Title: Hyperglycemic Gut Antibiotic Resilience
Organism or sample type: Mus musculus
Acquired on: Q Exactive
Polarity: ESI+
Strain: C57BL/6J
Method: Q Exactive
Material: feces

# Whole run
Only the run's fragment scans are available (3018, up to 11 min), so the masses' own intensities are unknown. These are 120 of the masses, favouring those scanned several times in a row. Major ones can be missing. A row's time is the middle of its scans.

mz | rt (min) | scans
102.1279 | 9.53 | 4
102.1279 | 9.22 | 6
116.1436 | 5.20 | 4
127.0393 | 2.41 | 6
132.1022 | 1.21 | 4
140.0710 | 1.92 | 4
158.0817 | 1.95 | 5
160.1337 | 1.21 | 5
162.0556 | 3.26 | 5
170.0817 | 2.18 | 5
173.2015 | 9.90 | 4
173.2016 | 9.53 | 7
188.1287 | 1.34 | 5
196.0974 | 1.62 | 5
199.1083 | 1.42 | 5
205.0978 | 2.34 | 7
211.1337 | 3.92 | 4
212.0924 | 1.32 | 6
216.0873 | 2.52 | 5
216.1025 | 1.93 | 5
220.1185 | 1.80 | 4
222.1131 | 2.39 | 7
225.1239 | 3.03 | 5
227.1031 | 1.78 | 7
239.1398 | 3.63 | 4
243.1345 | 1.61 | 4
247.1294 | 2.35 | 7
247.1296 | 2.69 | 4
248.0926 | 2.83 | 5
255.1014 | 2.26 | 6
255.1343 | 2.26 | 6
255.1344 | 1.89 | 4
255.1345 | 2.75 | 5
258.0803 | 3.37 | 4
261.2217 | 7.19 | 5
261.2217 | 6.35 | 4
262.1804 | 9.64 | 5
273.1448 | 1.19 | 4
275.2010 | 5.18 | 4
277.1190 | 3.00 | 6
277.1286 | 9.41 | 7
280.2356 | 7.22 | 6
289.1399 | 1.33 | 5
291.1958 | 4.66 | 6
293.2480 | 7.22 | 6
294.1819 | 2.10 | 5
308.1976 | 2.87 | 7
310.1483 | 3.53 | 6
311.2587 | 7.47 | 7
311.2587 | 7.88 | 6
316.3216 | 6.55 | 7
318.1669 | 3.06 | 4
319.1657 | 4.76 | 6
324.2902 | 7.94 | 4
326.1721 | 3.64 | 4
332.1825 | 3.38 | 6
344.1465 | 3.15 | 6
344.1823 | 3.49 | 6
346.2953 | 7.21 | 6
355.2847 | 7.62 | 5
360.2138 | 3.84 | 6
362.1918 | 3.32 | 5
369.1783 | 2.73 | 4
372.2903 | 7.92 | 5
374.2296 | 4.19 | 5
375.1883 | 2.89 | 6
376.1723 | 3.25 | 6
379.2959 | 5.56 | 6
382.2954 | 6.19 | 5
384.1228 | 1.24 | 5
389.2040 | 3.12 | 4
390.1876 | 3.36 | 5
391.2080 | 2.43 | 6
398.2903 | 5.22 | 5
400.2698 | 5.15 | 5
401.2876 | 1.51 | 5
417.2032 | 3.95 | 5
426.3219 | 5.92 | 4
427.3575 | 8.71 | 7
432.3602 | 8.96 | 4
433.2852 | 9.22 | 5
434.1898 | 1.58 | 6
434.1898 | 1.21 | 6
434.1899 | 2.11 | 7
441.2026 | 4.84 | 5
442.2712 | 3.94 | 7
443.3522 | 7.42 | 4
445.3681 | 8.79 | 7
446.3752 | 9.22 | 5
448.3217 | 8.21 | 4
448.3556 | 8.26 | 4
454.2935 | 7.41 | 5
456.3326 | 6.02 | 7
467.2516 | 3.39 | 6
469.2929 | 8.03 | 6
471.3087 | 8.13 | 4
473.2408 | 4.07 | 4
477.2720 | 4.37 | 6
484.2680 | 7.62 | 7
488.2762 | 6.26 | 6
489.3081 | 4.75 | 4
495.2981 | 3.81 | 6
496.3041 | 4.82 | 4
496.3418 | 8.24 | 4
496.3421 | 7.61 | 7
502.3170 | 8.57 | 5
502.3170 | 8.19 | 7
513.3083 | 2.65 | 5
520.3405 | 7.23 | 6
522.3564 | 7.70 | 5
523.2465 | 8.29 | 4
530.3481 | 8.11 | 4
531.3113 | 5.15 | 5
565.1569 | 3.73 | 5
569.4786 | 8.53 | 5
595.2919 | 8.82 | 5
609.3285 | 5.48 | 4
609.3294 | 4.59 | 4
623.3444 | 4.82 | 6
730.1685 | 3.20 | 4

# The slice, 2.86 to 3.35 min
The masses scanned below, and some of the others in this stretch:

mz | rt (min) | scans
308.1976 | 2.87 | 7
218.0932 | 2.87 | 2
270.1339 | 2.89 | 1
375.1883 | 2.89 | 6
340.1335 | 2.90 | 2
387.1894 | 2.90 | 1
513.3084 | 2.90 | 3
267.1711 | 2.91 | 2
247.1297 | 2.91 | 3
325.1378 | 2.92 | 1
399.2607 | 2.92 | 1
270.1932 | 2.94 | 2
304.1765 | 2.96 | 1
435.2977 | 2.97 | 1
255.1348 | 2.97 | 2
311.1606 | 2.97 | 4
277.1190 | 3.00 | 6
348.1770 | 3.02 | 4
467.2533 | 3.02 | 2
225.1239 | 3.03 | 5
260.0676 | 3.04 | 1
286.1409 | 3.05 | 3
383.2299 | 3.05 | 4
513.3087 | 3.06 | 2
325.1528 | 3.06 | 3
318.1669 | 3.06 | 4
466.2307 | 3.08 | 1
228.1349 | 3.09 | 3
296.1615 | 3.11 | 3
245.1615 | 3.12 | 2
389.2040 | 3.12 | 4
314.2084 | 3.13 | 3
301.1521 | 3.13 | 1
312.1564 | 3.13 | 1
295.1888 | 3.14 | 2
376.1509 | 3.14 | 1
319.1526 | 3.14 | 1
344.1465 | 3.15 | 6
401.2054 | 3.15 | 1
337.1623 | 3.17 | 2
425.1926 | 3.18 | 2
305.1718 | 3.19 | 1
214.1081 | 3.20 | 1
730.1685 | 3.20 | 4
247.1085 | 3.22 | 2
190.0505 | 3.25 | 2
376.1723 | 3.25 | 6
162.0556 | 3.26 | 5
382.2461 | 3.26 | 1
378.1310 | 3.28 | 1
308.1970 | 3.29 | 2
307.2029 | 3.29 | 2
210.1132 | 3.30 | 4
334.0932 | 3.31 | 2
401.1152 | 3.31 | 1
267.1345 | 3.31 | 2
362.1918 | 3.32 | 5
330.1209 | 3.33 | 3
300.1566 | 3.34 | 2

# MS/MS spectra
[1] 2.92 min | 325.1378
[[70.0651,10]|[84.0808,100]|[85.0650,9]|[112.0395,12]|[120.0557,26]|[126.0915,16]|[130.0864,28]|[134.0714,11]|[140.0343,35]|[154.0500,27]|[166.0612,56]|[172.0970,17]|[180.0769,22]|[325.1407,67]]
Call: Fragments with one fitting formula: 154.0500 C7H8NO3+, 140.0343 C6H6NO3+, 130.0864 C6H12NO2+, 120.0557 C6H6N3+, 84.0808 C5H10N+. Formula: undetermined. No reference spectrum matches.

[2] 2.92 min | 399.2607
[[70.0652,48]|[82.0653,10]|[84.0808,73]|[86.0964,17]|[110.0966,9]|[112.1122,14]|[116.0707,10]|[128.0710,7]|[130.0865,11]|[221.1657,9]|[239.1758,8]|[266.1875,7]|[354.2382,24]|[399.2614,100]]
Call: Mass differences fit CH3NO to 354.2382. Fragments with one fitting formula: 130.0865 C6H12NO2+, 112.1122 C7H14N+, 86.0964 C5H12N+, 84.0808 C5H10N+, 70.0652 C4H8N+. Candidate ion formulas, none certain: C19H35N4O5+ 0.44. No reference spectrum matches.

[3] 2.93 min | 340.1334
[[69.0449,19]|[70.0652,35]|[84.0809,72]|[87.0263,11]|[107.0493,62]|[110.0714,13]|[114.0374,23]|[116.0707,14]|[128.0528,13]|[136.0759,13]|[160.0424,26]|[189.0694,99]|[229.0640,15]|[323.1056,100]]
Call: Mass differences fit NH3 to 323.1056. Fragments: 323.1056 C15H19N2O4S+, 189.0694 C7H13N2O2S+, 107.0493 C7H7O+, 84.0809 C5H10N+. [M+H]+ of C15H21N3O4S; best candidate, uncertain: CC1(C)SC(CNC(=O)C(N)c2ccc(O)cc2)NC1C(=O)O.
Ranked candidates for C15H21N3O4S [M+H]+: CC1(C)SC(CNC(=O)C(N)c2ccc(O)cc2)NC1C(=O)O, p=65% | none of these, p=35%

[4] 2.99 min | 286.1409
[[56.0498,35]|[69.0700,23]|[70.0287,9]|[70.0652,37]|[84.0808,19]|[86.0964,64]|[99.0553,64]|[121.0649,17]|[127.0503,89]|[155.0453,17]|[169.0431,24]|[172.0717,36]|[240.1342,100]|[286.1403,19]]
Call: Mass differences fit CH2O2 to 240.1342. Assigned product ions: 240.1342 C11H18N3O3+, 172.0717 C6H10N3O3+, 127.0503 C5H7N2O2+, 99.0553 C4H7N2O+, 86.0964 C5H12N+, 70.0652 C4H8N+. Ion formula probably C12H20N3O5+.

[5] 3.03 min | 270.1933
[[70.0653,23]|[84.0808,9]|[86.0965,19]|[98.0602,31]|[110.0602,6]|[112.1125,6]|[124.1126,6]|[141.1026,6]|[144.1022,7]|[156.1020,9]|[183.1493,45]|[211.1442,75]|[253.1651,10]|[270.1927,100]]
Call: Fragments: 211.1442 C11H19N2O2+, 183.1493 C10H19N2O+, 98.0602 C5H8NO+, 70.0653 C4H8N+. [M+H]+ of C12H23N5O2; a weak lead is cyclo(L-Leu-Arg), CC(C)CC1NC(=O)C(CCCNC(=N)N)NC1=O or something close to it.
Ranked candidates for C12H23N5O2 [M+H]+: cyclo(L-Leu-Arg), CC(C)CC1NC(=O)C(CCCNC(=N)N)NC1=O, p=44% | CCC(C)C1NC(=O)C(CCCNC(=N)N)NC1=O (in silico), p=7% | none of these, p=49%

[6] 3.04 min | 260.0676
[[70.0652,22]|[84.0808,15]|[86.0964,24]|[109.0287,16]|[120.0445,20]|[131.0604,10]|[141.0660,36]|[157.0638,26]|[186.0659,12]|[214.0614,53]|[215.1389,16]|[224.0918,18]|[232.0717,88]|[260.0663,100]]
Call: Mass differences fit CO to 232.0717, CH2O2 to 214.0614, C2H2O3 to 186.0659. Assigned product ions: 232.0717 C11H10N3O3+, 214.0614 C11H8N3O2+, 120.0445 C7H6NO+, 109.0287 C6H5O2+. Likely formula C12H9N3O4 ([M+H]+, ion C12H10N3O4+).
Ranked candidates for C12H9N3O4 [M+H]+: 6-(1,3-benzodioxol-5-ylamino)pyrazine-2-carboxylic acid, O=C(O)c1cncc(Nc2ccc3c(c2)OCO3)n1, p=18% | none of these, p=82%

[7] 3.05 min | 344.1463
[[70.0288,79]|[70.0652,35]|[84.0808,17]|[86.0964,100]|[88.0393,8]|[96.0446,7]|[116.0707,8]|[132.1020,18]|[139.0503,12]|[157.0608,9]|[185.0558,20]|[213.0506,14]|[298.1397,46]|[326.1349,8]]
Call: Mass differences fit CH2O2 to 298.1397. Ion formula probably C14H22N3O7+. This ion alone may not settle the call.

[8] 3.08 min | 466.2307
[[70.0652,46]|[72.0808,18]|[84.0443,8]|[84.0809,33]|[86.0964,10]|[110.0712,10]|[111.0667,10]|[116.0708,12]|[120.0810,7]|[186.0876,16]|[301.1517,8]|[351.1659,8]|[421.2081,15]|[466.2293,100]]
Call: Mass differences fit CH3NO to 421.2081. Fragments with one fitting formula: 116.0708 C5H10NO2+, 110.0712 C5H8N3+, 84.0809 C5H10N+, 72.0808 C4H10N+, 70.0652 C4H8N+. Candidate ion formulas, none certain: C21H32N5O7+ 0.23. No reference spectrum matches.

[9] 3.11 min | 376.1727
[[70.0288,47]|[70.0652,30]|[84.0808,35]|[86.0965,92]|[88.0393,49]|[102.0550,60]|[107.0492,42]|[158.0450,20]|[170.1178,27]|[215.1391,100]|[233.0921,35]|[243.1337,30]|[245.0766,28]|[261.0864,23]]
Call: Assigned product ions: 215.1391 C10H19N2O3+, 107.0492 C7H7O+, 102.0550 C4H8NO2+, 88.0393 C3H6NO2+, 86.0965 C5H12N+, 70.0288 C3H4NO+. Likely formula C15H25N3O8 ([M+H]+, ion C15H26N3O8+).

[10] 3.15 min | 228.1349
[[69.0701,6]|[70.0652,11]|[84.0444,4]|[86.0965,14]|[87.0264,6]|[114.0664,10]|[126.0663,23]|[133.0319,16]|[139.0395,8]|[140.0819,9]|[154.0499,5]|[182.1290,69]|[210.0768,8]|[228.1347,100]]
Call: Fragments: 182.1290 C9H16N3O+, 126.0663 C5H8N3O+, 86.0965 C5H12N+, 70.0652 C4H8N+. Likely formula C10H17N3O3 ([M+H]+, ion C10H18N3O3+). Likely class: Carboxylic acids and derivatives.

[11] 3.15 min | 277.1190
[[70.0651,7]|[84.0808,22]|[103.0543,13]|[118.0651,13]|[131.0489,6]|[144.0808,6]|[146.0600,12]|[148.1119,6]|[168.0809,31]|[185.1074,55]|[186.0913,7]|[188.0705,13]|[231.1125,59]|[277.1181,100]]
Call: Assigned ions: 231.1125 C13H15N2O2+, 185.1074 C12H13N2+, 168.0809 C12H10N+, 84.0808 C5H10N+. Likely formula C14H16N2O4 ([M+H]+, ion C14H17N2O4+). Likely class: Carboxylic acids and derivatives.
Ranked candidates for C14H16N2O4 [M+H]+: N#CCCC(NC(Cc1ccccc1)C(=O)O)C(=O)O (in silico), p=9% | 2-(1-carboxyethylamino)-3-(1H-indol-3-yl)propanoic acid, CC(NC(Cc1c[nH]c2ccccc12)C(=O)O)C(=O)O, p=4% | none of these, p=87%

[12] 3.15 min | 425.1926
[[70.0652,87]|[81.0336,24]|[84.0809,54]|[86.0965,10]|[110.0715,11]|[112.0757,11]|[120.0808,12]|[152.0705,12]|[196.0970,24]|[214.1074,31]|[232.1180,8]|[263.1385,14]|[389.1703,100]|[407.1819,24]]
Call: Assigned product ions: 389.1703 C20H25N2O6+, 214.1074 C10H16NO4+, 84.0809 C5H10N+, 70.0652 C4H8N+. Likely formula C20H28N2O8 ([M+H]+, ion C20H29N2O8+).
Ranked candidates for C20H28N2O8 [M+H]+: O=C(O)C(Cc1ccccc1)NC(=O)C1CCCN1CC(=O)C(O)C(O)C(O)CO (in silico), p=10% | O=C(O)C(Cc1ccccc1)NC(=O)C1CCCN1CC1(O)OC(CO)C(O)C1O (in silico), p=9% | none of these, p=81%

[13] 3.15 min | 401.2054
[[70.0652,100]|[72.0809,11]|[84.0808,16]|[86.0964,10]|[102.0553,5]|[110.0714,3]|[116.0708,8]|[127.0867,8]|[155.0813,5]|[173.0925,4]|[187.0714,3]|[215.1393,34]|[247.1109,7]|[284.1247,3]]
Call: Assigned product ions: 215.1393 C10H19N2O3+, 84.0808 C5H10N+, 70.0652 C4H8N+. Likely formula C17H28N4O7 ([M+H]+, ion C17H29N4O7+).

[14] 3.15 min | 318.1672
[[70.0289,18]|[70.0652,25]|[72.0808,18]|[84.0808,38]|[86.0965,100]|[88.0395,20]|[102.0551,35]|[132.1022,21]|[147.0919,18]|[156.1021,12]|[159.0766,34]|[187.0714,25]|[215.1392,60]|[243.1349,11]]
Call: Fragments: 215.1392 C10H19N2O3+, 102.0551 C4H8NO2+, 86.0965 C5H12N+, 84.0808 C5H10N+. Likely formula C13H23N3O6 ([M+H]+, ion C13H24N3O6+).

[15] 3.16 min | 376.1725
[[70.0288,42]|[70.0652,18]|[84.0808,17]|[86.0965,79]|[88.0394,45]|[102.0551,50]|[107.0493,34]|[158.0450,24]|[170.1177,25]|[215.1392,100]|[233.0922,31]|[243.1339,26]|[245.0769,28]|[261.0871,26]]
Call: Assigned product ions: 215.1392 C10H19N2O3+, 102.0551 C4H8NO2+, 86.0965 C5H12N+. Likely formula C15H25N3O8 ([M+H]+, ion C15H26N3O8+).

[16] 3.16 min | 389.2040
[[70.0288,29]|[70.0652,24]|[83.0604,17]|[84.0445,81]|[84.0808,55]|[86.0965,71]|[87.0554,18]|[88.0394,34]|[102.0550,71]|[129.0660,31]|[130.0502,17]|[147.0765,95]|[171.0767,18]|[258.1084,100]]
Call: Fragment formulas: 258.1084 C10H16N3O5+, 147.0765 C5H11N2O3+, 84.0445 C4H6NO+. Likely formula C16H28N4O7 ([M+H]+, ion C16H29N4O7+).
Ranked candidates for C16H28N4O7 [M+H]+: Ile-Glu-Gln, CCC(C)C(N)C(=O)NC(CCC(=O)O)C(=O)NC(CCC(N)=O)C(=O)O, p=7% | Leu-Glu-Gln, CC(C)CC(N)C(=O)NC(CCC(=O)O)C(=O)NC(CCC(N)=O)C(=O)O, p=5% | none of these, p=88%

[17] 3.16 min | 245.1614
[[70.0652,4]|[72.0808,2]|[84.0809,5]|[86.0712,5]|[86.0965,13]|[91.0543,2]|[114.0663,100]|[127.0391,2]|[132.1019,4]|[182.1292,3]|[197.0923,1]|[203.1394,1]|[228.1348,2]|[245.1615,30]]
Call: Fragments: 114.0663 C4H8N3O+, 86.0965 C5H12N+, 86.0712 C3H8N3+, 84.0809 C5H10N+. Likely formula C10H20N4O3 ([M+H]+, ion C10H21N4O3+).
Ranked candidates for C10H20N4O3 [M+H]+: CCC(C)C(NC(=O)CN(C)C(=N)N)C(=O)O, p=11% | CC(C)CC(NC(=O)CN(C)C(=N)N)C(=O)O, p=10% | none of these, p=79%

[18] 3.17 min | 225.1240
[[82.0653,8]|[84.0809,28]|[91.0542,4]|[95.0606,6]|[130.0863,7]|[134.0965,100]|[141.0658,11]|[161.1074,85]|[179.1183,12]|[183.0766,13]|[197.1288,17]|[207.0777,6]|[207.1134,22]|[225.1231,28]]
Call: Fragments: 207.1134 C11H15N2O2+, 161.1074 C10H13N2+, 134.0965 C9H12N+, 84.0809 C5H10N+. Ion formula C11H17N2O3+; adduct and structure open.

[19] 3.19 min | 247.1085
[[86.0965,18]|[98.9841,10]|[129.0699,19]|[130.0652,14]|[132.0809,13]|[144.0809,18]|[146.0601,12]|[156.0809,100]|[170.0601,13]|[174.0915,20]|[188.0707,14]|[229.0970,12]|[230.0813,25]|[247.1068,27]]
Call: Assigned ions: 230.0813 C13H12NO3+, 156.0809 C11H10N+. Likely formula C13H14N2O3 ([M+H]+, ion C13H15N2O3+).
Ranked candidates for C13H14N2O3 [M+H]+: O=C(O)C1Cc2c([nH]c3ccccc23)C(CO)N1, p=43% | 2-amino-5-(1H-indol-3-yl)-4-oxopentanoic acid, NC(CC(=O)Cc1c[nH]c2ccccc12)C(=O)O, p=4% | none of these, p=53%

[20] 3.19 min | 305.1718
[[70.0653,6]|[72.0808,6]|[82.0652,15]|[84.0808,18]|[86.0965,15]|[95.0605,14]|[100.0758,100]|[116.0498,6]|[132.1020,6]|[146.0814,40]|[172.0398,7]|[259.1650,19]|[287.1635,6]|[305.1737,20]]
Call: Likely formula C13H24N2O6 ([M+H]+, ion C13H25N2O6+).

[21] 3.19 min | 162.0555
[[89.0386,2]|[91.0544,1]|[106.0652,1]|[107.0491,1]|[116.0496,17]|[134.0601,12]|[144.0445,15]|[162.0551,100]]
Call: Fragments: 144.0445 C9H6NO+, 116.0496 C8H6N+. Ion formula C9H8NO2+; adduct and structure open.

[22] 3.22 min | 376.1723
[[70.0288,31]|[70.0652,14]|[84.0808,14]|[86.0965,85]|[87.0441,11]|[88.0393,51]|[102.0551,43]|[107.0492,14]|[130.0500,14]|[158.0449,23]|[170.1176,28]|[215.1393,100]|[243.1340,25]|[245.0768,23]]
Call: Peaks explained: 215.1393 C10H19N2O3+, 102.0551 C4H8NO2+, 88.0393 C3H6NO2+, 86.0965 C5H12N+. Likely formula C15H25N3O8 ([M+H]+, ion C15H26N3O8+).

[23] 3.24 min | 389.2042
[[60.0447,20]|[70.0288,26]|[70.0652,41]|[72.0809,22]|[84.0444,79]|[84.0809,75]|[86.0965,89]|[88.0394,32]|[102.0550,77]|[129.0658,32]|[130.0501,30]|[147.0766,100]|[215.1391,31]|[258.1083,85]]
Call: Peaks explained: 147.0766 C5H11N2O3+, 86.0965 C5H12N+. Likely formula C16H28N4O7 ([M+H]+, ion C16H29N4O7+).
Ranked candidates for C16H28N4O7 [M+H]+: Ile-Glu-Gln, CCC(C)C(N)C(=O)NC(CCC(=O)O)C(=O)NC(CCC(N)=O)C(=O)O, p=7% | Leu-Glu-Gln, CC(C)CC(N)C(=O)NC(CCC(=O)O)C(=O)NC(CCC(N)=O)C(=O)O, p=5% | none of these, p=88%

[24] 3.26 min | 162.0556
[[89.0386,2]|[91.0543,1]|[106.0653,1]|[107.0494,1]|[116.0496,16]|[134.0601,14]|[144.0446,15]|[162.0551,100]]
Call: Peaks explained: 144.0446 C9H6NO+, 134.0601 C8H8NO+, 116.0496 C8H6N+. Ion formula C9H8NO2+; adduct and structure open. May be an in-source fragment.

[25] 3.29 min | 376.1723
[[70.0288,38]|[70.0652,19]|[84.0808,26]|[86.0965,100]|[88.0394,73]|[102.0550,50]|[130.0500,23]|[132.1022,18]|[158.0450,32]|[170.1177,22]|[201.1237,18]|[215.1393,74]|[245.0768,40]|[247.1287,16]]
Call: Peaks explained: 215.1393 C10H19N2O3+, 88.0394 C3H6NO2+, 86.0965 C5H12N+. Likely formula C15H25N3O8 ([M+H]+, ion C15H26N3O8+).

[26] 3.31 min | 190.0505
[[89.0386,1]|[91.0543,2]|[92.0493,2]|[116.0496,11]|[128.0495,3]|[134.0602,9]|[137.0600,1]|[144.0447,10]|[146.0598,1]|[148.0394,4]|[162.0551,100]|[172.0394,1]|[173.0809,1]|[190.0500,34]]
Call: Neutral losses: CO (carbon monoxide) to 162.0551, CH2O2 (formic acid (or H2O + CO)) to 144.0447. Neutral formula C10H7NO3 ([M+H]+); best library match Kynurenic acid, SMILES O=C(O)c1cc(=O)c2ccccc2[nH]1. Ambiguous: 1-oxo-1,2-dihydroisoquinoline-3-carboxylic acid (O=C(O)c1cc2ccccc2c(=O)[nH]1) fits too.

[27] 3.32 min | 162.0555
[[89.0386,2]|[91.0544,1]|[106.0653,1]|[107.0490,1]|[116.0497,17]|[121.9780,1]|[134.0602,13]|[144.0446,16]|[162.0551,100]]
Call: Ion formula C9H8NO2+; adduct and structure open. Likely class: Quinolines and derivatives. May be an in-source fragment.

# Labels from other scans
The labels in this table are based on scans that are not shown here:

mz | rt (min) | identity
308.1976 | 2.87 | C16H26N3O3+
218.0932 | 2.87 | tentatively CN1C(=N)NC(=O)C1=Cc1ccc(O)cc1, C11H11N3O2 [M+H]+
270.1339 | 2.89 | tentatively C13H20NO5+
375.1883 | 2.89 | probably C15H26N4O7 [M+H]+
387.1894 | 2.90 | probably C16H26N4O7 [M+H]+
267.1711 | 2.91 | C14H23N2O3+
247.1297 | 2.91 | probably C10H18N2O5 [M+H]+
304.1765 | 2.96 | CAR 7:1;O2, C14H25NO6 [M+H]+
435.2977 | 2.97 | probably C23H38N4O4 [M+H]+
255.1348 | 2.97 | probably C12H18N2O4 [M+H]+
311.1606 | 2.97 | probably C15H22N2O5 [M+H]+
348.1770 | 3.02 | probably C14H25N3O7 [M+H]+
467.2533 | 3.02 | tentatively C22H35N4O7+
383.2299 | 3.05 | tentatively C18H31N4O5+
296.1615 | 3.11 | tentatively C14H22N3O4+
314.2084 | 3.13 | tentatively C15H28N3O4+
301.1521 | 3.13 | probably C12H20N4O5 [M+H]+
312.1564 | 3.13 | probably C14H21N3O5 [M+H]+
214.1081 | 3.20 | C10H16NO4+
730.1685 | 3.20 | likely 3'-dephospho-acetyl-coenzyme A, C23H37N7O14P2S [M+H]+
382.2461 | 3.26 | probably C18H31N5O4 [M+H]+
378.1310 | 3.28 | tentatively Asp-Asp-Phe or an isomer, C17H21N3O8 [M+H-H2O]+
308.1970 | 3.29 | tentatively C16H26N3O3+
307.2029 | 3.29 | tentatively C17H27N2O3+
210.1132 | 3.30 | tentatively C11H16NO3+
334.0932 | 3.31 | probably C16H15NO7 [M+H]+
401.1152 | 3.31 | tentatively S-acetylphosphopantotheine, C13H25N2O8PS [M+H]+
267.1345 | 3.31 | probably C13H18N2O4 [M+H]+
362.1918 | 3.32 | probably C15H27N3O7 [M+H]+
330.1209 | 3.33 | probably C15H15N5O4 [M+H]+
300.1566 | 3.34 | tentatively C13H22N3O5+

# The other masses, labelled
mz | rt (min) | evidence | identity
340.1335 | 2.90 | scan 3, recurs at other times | tentatively CC1(C)SC(CNC(=O)C(N)c2ccc(O)cc2)NC1C(=O)O, C15H21N3O4S [M+H]+ (perhaps background, or a peak's tail)
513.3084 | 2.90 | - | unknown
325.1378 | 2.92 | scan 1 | unknown
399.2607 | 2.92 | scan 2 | unknown
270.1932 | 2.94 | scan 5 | tentatively cyclo(L-Leu-Arg) or an isomer, C12H23N5O2 [M+H]+
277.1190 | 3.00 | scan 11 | probably C14H16N2O4 [M+H]+
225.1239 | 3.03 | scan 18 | C11H17N2O3+
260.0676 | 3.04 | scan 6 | probably C12H9N3O4 [M+H]+
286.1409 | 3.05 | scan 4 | tentatively C12H20N3O5+
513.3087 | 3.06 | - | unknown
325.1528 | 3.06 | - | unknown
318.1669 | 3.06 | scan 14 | probably C13H23N3O6 [M+H]+
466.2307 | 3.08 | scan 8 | unknown
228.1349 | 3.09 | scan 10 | probably C10H17N3O3 [M+H]+
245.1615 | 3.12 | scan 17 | probably C10H20N4O3 [M+H]+
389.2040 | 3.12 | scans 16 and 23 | probably C16H28N4O7 [M+H]+
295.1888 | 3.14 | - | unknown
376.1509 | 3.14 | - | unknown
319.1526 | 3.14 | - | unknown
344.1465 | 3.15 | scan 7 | tentatively C14H22N3O7+
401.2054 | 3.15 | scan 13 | probably C17H28N4O7 [M+H]+
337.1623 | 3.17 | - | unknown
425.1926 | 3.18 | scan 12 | probably C20H28N2O8 [M+H]+
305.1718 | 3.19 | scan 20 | probably C13H24N2O6 [M+H]+
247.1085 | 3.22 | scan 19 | probably C13H14N2O3 [M+H]+
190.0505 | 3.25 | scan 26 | putatively Kynurenic acid or an isomer, C10H7NO3 [M+H]+
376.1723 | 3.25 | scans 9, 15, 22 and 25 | probably C15H25N3O8 [M+H]+
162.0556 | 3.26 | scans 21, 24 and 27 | C9H8NO2+